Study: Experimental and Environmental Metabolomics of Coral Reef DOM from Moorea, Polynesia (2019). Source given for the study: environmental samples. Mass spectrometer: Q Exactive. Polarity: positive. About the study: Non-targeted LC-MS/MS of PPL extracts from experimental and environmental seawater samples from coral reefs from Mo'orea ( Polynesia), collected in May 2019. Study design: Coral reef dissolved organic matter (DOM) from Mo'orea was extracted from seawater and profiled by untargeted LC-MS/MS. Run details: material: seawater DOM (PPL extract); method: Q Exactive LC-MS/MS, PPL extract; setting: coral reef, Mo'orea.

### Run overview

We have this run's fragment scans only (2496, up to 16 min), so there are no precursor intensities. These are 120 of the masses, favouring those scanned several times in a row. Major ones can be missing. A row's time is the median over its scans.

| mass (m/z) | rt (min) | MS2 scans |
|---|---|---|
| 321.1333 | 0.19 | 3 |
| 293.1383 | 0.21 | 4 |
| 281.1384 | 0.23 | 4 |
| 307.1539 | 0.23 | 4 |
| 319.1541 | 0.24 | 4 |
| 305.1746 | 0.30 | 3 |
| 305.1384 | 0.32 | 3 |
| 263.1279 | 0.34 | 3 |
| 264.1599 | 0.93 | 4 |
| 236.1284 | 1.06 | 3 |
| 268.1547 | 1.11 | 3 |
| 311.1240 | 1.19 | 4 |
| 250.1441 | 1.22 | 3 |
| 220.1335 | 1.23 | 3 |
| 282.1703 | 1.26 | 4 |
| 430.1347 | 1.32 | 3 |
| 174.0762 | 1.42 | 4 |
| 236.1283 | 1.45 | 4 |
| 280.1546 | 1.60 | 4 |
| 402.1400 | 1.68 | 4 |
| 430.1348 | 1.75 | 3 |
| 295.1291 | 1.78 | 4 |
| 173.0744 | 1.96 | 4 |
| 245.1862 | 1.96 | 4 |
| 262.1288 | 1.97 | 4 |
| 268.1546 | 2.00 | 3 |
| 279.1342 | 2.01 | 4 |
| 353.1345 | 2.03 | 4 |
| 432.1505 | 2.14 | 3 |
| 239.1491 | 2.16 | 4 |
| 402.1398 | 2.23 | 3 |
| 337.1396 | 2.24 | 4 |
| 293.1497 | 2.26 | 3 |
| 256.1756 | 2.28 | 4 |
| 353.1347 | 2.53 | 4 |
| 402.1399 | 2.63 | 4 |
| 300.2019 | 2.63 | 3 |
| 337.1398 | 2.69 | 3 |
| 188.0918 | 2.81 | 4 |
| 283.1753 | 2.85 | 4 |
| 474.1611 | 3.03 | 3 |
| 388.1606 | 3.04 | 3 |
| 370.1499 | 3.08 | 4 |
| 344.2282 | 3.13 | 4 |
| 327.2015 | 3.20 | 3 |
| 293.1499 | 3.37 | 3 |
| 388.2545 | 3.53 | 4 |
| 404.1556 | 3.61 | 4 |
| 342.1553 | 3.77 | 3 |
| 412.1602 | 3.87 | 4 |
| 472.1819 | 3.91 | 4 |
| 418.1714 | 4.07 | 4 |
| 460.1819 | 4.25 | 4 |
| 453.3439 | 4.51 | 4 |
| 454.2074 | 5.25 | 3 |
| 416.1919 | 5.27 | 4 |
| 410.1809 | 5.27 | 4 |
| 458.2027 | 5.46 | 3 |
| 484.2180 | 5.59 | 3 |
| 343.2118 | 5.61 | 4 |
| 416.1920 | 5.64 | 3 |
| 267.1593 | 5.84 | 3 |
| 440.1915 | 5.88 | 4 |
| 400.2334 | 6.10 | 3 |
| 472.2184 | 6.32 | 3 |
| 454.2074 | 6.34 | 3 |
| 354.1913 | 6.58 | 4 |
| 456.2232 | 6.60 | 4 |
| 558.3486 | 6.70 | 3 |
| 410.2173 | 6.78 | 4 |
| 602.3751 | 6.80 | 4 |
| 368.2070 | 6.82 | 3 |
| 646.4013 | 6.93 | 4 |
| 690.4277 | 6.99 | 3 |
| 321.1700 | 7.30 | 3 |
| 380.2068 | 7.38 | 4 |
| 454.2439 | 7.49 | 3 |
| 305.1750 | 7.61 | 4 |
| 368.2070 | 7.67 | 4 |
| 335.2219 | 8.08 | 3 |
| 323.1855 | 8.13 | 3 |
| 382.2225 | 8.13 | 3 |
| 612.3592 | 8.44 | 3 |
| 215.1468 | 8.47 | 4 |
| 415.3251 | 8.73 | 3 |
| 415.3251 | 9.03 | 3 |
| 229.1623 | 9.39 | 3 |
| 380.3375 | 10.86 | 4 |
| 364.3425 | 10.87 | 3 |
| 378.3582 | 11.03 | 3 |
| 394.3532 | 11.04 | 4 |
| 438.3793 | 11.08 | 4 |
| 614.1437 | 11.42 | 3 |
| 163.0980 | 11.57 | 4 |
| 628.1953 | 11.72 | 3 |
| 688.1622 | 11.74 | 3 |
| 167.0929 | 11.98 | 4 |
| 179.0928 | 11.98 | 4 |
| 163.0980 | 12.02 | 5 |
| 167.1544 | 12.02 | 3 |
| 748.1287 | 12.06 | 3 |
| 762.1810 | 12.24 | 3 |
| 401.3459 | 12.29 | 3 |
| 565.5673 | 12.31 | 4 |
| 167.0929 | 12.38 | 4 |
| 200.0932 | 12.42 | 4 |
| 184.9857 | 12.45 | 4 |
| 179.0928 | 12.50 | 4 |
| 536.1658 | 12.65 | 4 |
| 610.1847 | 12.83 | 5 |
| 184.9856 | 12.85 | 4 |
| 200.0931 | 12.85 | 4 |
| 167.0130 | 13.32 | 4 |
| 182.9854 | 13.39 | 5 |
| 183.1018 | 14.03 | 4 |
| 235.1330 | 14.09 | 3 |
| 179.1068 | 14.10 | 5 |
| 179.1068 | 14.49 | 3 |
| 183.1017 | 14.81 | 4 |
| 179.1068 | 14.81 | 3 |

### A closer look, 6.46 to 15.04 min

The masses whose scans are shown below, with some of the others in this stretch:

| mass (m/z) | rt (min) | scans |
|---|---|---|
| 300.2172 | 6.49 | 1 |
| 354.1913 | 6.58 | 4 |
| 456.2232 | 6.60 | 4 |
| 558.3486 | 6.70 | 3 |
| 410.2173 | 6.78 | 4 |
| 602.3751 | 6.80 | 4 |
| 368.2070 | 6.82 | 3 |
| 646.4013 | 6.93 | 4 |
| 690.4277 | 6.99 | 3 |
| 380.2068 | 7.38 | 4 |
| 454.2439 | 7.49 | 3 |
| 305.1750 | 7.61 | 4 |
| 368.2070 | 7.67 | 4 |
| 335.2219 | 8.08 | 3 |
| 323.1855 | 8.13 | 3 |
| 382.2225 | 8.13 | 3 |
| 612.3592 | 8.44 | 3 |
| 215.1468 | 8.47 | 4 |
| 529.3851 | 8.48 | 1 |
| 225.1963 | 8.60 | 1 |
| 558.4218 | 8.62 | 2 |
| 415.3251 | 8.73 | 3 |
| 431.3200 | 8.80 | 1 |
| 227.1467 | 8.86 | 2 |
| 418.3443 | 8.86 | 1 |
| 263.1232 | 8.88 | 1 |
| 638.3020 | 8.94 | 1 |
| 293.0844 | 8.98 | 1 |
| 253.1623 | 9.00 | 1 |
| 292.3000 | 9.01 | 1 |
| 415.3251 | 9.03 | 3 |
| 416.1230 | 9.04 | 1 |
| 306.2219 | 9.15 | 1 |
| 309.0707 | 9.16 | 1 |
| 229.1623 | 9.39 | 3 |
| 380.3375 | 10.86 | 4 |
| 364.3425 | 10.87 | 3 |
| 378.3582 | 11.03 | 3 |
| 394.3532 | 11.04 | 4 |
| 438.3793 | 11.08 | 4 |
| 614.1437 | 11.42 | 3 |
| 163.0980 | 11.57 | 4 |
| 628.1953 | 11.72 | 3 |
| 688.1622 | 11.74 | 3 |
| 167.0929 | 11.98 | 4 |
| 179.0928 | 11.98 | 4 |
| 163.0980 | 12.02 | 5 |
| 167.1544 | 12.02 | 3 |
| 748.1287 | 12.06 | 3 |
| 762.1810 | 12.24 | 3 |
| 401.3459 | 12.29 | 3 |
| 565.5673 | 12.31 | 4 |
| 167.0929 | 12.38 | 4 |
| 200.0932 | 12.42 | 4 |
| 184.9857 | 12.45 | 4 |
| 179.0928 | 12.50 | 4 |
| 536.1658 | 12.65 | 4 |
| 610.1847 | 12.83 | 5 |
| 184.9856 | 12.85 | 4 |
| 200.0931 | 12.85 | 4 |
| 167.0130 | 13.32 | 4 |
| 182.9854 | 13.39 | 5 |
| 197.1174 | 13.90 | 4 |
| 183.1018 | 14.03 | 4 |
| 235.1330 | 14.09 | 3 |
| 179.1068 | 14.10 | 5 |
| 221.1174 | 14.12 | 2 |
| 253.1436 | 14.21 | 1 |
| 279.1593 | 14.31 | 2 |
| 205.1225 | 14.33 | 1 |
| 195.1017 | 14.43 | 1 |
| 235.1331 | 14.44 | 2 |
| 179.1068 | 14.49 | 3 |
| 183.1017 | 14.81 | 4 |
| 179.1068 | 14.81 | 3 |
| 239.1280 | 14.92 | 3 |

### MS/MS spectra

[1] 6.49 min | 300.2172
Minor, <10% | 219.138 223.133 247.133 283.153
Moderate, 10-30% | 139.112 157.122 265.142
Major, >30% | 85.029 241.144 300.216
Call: Assigned product ions: 241.144 C13H21O4+, 223.133 C13H19O3+, 219.138 C14H19O2+, 157.122 C9H17O2+, 139.112 C9H15O+, 85.029 C4H5O2+. Level 3: CAR 9:1 | C16H29NO4 | [M+H]+. The chain is known only by its carbons and double bonds.

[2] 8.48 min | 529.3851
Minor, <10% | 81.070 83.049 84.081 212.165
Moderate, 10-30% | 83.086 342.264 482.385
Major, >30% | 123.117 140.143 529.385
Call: Peaks explained: 342.264 C19H36NO4+, 140.143 C9H18N+, 123.117 C9H15+, 84.081 C5H10N+, 83.086 C6H11+, 81.070 C6H9+. Ion C28H53N2O7+, likely [M+H]+ of C28H52N2O7; structure open. Confidence 0.87.

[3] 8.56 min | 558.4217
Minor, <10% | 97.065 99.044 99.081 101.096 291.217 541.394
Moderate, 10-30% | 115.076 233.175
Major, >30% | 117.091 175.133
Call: Fragment formulas: 175.133 C9H19O3+, 117.091 C6H13O2+. [M+NH4]+ of C27H56O10; best candidate, uncertain: PPG (9), CC(O)COC(C)COC(C)COC(C)COC(C)COC(C)COC(C)COC(C)COC(C)CO. Confidence 0.67. Class: Organooxygen compounds.
Ranked candidates for C27H56O10 [M+NH4]+: PPG (9), CC(O)COC(C)COC(C)COC(C)COC(C)COC(C)COC(C)COC(C)COC(C)CO 0.67 | not listed 0.33

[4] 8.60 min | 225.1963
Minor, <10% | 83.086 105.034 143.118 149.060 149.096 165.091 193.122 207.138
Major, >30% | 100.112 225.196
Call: Assigned ions: 143.118 C7H15N2O+, 100.112 C6H14N+. Likely Dicyclohexylurea, O=C(NC1CCCCC1)NC1CCCCC1 (C13H24N2O, [M+H]+). Confidence 0.71.
Ranked candidates for C13H24N2O [M+H]+: Dicyclohexylurea, O=C(NC1CCCCC1)NC1CCCCC1 0.71 | not listed 0.29

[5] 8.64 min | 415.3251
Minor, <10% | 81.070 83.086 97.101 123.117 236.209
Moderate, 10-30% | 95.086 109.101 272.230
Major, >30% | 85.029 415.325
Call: Fragments with one fitting formula: 109.101 C8H13+, 95.086 C7H11+, 85.029 C4H5O2+, 83.086 C6H11+, 81.070 C6H9+. No formula scored well. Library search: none.

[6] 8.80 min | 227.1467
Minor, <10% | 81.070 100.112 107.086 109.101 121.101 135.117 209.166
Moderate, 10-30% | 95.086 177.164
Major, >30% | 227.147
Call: Assigned product ions: 177.164 C13H21+, 95.086 C7H11+. Ion C13H23OS+, likely [M+H]+ of C13H22OS; structure open. Confidence 0.88.

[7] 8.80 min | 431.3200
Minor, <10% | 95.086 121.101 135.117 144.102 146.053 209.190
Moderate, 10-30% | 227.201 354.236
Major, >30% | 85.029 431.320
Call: Fragments with one fitting formula: 144.102 C7H14NO2+, 135.117 C10H15+, 121.101 C9H13+, 95.086 C7H11+, 85.029 C4H5O2+. No formula scored well. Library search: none.

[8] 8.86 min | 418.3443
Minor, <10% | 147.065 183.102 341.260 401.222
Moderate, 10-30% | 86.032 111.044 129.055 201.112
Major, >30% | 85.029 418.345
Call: Fragments with one fitting formula: 147.065 C6H11O4+, 129.055 C6H9O3+, 111.044 C6H7O2+, 85.029 C4H5O2+. No formula scored well. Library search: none.

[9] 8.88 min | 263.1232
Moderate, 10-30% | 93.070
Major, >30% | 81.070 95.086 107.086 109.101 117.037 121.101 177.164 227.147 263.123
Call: Losses from the precursor: HCl to 227.147. Assigned ions: 227.147 C13H23OS+, 177.164 C13H21+, 95.086 C7H11+, 81.070 C6H9+. Best ion formula, uncertain: C13H24ClOS+. Confidence 0.53.

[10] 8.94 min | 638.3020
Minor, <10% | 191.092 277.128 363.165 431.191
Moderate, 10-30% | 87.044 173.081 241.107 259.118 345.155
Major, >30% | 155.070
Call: Fragment formulas: 345.155 C16H25O8+, 259.118 C12H19O6+, 241.107 C12H17O5+, 173.081 C8H13O4+, 155.070 C8H11O3+, 87.044 C4H7O2+. Likely CC(O)CC(=O)OC(C)CC(=O)OC(C)CC(=O)OC(C)CC(=O)OC(C)CC(=O)OC(C)CC(=O)OC(C)CC(=O)O (C28H44O15, [M+NH4]+). Confidence 0.75. Class: Carboxylic acids and derivatives.
Ranked candidates for C28H44O15 [M+NH4]+: CC(O)CC(=O)OC(C)CC(=O)OC(C)CC(=O)OC(C)CC(=O)OC(C)CC(=O)OC(C)CC(=O)OC(C)CC(=O)O 0.75 | not listed 0.25

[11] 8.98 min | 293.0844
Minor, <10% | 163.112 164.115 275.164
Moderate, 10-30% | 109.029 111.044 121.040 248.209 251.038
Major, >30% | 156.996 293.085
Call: Losses from the precursor: C3H6 to 251.038. Assigned ions: 251.038 C12H11O4S+, 156.996 C6H5O3S+. [M+H]+ of C15H16O4S; best candidate, uncertain: 4-((4-Isopropoxyphenyl)sulfonyl)phenol, CC(C)Oc1ccc(S(=O)(=O)c2ccc(O)cc2)cc1. Confidence 0.53. Class: Benzene and substituted derivatives.
Ranked candidates for C15H16O4S [M+H]+: 4-((4-Isopropoxyphenyl)sulfonyl)phenol, CC(C)Oc1ccc(S(=O)(=O)c2ccc(O)cc2)cc1 0.53 | not listed 0.47

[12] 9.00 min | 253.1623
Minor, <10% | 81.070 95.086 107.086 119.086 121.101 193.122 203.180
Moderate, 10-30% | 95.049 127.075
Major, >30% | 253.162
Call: Fragments with one fitting formula: 121.101 C9H13+, 107.086 C8H11+, 95.086 C7H11+, 95.049 C6H7O+, 81.070 C6H9+. No formula scored well. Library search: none.

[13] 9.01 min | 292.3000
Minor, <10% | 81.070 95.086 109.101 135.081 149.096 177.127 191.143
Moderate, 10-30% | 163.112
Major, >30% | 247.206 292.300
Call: Fragments with one fitting formula: 95.086 C7H11+. No formula scored well. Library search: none.

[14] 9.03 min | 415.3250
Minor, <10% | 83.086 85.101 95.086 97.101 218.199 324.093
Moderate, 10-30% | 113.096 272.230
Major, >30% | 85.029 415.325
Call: Fragments with one fitting formula: 113.096 C7H13O+, 97.101 C7H13+, 95.086 C7H11+, 85.101 C6H13+, 85.029 C4H5O2+. No formula scored well. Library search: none.

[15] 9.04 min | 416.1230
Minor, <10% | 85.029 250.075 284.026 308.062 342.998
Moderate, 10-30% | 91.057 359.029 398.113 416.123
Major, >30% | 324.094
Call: Losses from the precursor: H2O to 398.113. Fragments with one fitting formula: 85.029 C4H5O2+. Tentative formulas, best first: C14H26NO11S+, score 0.09. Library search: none.

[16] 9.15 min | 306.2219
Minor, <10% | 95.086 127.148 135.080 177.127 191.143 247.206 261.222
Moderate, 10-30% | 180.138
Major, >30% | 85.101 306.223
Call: Fragments with one fitting formula: 127.148 C9H19+, 85.101 C6H13+. No formula scored well. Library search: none.

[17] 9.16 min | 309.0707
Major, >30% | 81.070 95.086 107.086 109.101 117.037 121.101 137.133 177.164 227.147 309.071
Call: Fragments with one fitting formula: 107.086 C8H11+, 95.086 C7H11+, 81.070 C6H9+. No formula scored well. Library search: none.

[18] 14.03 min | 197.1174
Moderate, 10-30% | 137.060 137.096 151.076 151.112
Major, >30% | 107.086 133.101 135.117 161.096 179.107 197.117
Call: Peaks explained: 179.107 C11H15O2+, 135.117 C10H15+, 133.101 C10H13+, 107.086 C8H11+. Neutral formula C11H16O3 ([M+H]+); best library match Loliolide, SMILES C1(=O)C=C2C(C)(C)CC(O)CC2(C)O1.

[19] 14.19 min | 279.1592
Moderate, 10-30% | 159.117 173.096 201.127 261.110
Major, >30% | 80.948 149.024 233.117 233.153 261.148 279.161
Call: Peaks explained: 261.148 C16H21O3+, 233.117 C14H17O3+, 149.024 C8H5O3+. Ion C16H23O4+, likely [M+H]+ of C16H22O4; structure open. Confidence 0.92.
Ranked candidates for C16H22O4 [M+H]+: Dibutyl phthalate, CCCCOC(=O)c1ccccc1C(=O)OCCCC 0.13 | Cc1c(C)c(CCC(=O)O)c(C)c(C)c1CCC(=O)O 0.04 | 2,2,3,3-tetrakis(prop-1-en-2-yl)butanedioic acid, C=C(C)C(C(=C)C)(C(=O)O)C(C(=C)C)(C(=C)C)C(=O)O 0.03 | not listed 0.80

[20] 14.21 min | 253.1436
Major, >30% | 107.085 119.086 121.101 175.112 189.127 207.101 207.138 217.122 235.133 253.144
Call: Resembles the [M+H-H2O]+ spectrum of artemisinin (CC1CCC2C(C)C(=O)OC3OC4(C)CCC1C32OO4, m/z 265.1434); the precursor differs by -C. That gives C14H21O4+. Treat the relationship as a lead only.

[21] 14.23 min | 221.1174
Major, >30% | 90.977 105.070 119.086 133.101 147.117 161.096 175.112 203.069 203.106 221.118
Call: Assigned product ions: 175.112 C12H15O+, 161.096 C11H13O+. The ion is C13H17O3+. Confidence 1.00.

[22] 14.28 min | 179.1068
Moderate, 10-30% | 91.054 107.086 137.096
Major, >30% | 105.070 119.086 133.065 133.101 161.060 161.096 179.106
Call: Fragments: 161.096 C11H13O+, 133.101 C10H13+. The ion is C11H15O2+. Confidence 1.00.

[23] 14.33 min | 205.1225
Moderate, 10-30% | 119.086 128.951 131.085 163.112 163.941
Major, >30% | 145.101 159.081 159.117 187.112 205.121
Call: Fragments: 187.112 C13H15O+, 159.117 C12H15+, 159.081 C11H11O+, 145.101 C11H13+. The ion is C13H17O2+. Confidence 0.99.

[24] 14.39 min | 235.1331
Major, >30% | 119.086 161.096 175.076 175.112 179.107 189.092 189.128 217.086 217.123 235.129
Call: Assigned product ions: 217.123 C14H17O2+, 189.128 C13H17O+, 175.112 C12H15O+, 175.076 C11H11O2+, 161.096 C11H13O+, 119.086 C9H11+. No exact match. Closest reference: Damsin, C=C1C(=O)OC2C1CCC(C)C1CCC(=O)C12C ([M+H]+ 249.1485), shifted by -14.0157 (-CH2). Formula C14H18O3, [M+H]+. The scaffold is a hypothesis.

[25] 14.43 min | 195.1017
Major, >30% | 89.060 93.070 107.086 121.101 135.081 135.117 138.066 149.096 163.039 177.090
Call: Assigned product ions: 149.096 C10H13O+, 135.081 C9H11O+, 121.101 C9H13+, 107.086 C8H11+. Ion C11H15O3+, likely [M+H]+ of C11H14O3; structure open. Confidence 0.93.

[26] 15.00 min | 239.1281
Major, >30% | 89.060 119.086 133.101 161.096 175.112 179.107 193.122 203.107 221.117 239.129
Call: Fragments: 221.117 C13H17O3+, 193.122 C12H17O2+, 175.112 C12H15O+, 133.101 C10H13+. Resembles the [M+H-H2O]+ spectrum of artemisinin (CC1CCC2C(C)C(=O)OC3OC4(C)CCC1C32OO4, m/z 265.1434); the precursor differs by -C2H2. Ion formula C13H19O4+. The link is tentative.

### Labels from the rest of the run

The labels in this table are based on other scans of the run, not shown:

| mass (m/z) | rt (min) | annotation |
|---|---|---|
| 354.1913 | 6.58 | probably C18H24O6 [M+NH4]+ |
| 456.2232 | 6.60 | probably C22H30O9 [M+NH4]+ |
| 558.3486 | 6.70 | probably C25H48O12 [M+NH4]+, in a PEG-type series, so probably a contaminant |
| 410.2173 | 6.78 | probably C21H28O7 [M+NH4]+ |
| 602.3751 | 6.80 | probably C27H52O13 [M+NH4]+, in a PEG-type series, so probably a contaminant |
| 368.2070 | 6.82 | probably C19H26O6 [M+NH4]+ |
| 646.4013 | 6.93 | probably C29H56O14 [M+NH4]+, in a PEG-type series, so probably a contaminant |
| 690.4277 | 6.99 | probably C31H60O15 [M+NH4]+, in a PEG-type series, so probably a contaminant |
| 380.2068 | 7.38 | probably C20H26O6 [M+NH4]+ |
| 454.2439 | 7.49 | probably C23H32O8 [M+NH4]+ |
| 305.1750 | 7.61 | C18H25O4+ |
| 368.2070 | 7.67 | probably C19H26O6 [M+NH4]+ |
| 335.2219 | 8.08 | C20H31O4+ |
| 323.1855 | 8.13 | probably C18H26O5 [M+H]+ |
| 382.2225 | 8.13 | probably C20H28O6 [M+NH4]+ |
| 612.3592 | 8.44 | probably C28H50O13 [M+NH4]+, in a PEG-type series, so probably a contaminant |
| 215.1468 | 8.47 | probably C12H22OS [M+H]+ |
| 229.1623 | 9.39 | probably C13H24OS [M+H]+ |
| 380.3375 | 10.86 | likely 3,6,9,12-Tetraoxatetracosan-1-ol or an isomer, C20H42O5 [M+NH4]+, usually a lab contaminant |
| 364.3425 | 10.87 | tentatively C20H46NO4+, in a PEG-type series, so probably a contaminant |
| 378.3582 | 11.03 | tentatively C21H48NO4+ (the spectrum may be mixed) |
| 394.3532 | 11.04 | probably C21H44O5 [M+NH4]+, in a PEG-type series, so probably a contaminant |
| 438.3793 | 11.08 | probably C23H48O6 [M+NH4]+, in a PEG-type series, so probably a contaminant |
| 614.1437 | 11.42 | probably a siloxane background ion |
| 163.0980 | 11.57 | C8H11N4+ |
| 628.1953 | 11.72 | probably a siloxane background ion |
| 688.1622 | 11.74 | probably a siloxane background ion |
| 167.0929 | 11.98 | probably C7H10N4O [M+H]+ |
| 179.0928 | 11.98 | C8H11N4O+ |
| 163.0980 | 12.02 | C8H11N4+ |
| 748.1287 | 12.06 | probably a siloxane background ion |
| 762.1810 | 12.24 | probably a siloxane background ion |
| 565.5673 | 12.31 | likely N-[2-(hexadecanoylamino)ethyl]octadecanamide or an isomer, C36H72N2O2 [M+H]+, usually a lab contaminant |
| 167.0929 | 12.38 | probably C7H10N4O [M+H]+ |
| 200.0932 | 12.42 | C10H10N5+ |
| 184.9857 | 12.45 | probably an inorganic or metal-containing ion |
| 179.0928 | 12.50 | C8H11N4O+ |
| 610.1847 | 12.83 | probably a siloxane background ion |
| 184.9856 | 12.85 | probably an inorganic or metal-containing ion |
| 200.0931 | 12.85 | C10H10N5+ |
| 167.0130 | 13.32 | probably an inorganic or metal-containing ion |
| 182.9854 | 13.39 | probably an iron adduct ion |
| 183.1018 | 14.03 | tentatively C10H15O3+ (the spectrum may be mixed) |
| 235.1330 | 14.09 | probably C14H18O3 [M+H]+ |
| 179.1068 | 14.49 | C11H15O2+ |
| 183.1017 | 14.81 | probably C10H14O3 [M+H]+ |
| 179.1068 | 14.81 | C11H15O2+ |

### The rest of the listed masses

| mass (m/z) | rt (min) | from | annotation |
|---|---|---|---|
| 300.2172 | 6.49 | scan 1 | CAR 9:1, C16H29NO4 [M+H]+ |
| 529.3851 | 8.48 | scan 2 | probably C28H52N2O7 [M+H]+ |
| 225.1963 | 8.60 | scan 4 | likely Dicyclohexylurea, C13H24N2O [M+H]+, usually a lab contaminant |
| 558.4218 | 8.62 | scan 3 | tentatively PPG (9), C27H56O10 [M+NH4]+, usually a lab contaminant |
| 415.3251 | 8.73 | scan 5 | unknown |
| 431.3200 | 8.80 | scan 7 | unknown |
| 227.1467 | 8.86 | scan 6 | probably C13H22OS [M+H]+ |
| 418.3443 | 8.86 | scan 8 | unknown |
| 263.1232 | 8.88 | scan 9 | tentatively C13H24ClOS+ |
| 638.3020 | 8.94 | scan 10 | likely CC(O)CC(=O)OC(C)CC(=O)OC(C)CC(=O)OC(C)CC(=O)OC(C)CC(=O)OC(C)CC(=O)OC(C)CC(=O)O, C28H44O15 [M+NH4]+, usually a lab contaminant |
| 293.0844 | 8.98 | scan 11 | tentatively 4-((4-Isopropoxyphenyl)sulfonyl)phenol, C15H16O4S [M+H]+, usually a lab contaminant |
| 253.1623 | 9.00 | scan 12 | unknown |
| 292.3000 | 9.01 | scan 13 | unknown |
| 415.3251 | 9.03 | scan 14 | unknown |
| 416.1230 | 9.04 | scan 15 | unknown |
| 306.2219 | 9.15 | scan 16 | unknown |
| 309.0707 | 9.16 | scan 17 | unknown |
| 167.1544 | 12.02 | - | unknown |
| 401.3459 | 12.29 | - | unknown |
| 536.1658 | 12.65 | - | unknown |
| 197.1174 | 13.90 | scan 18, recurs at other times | putatively Loliolide, C11H16O3 [M+H]+ (perhaps background, or a peak's tail) |
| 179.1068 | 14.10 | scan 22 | C11H15O2+ |
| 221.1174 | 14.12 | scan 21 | C13H17O3+ |
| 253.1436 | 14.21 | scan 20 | C14H21O4+ |
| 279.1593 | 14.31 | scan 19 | probably C16H22O4 [M+H]+ |
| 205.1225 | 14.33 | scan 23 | C13H17O2+ |
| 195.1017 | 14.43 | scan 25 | probably C11H14O3 [M+H]+ |
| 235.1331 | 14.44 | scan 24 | probably C14H18O3 [M+H]+ |
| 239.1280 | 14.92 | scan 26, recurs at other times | C13H19O4+ (perhaps background, or a peak's tail) |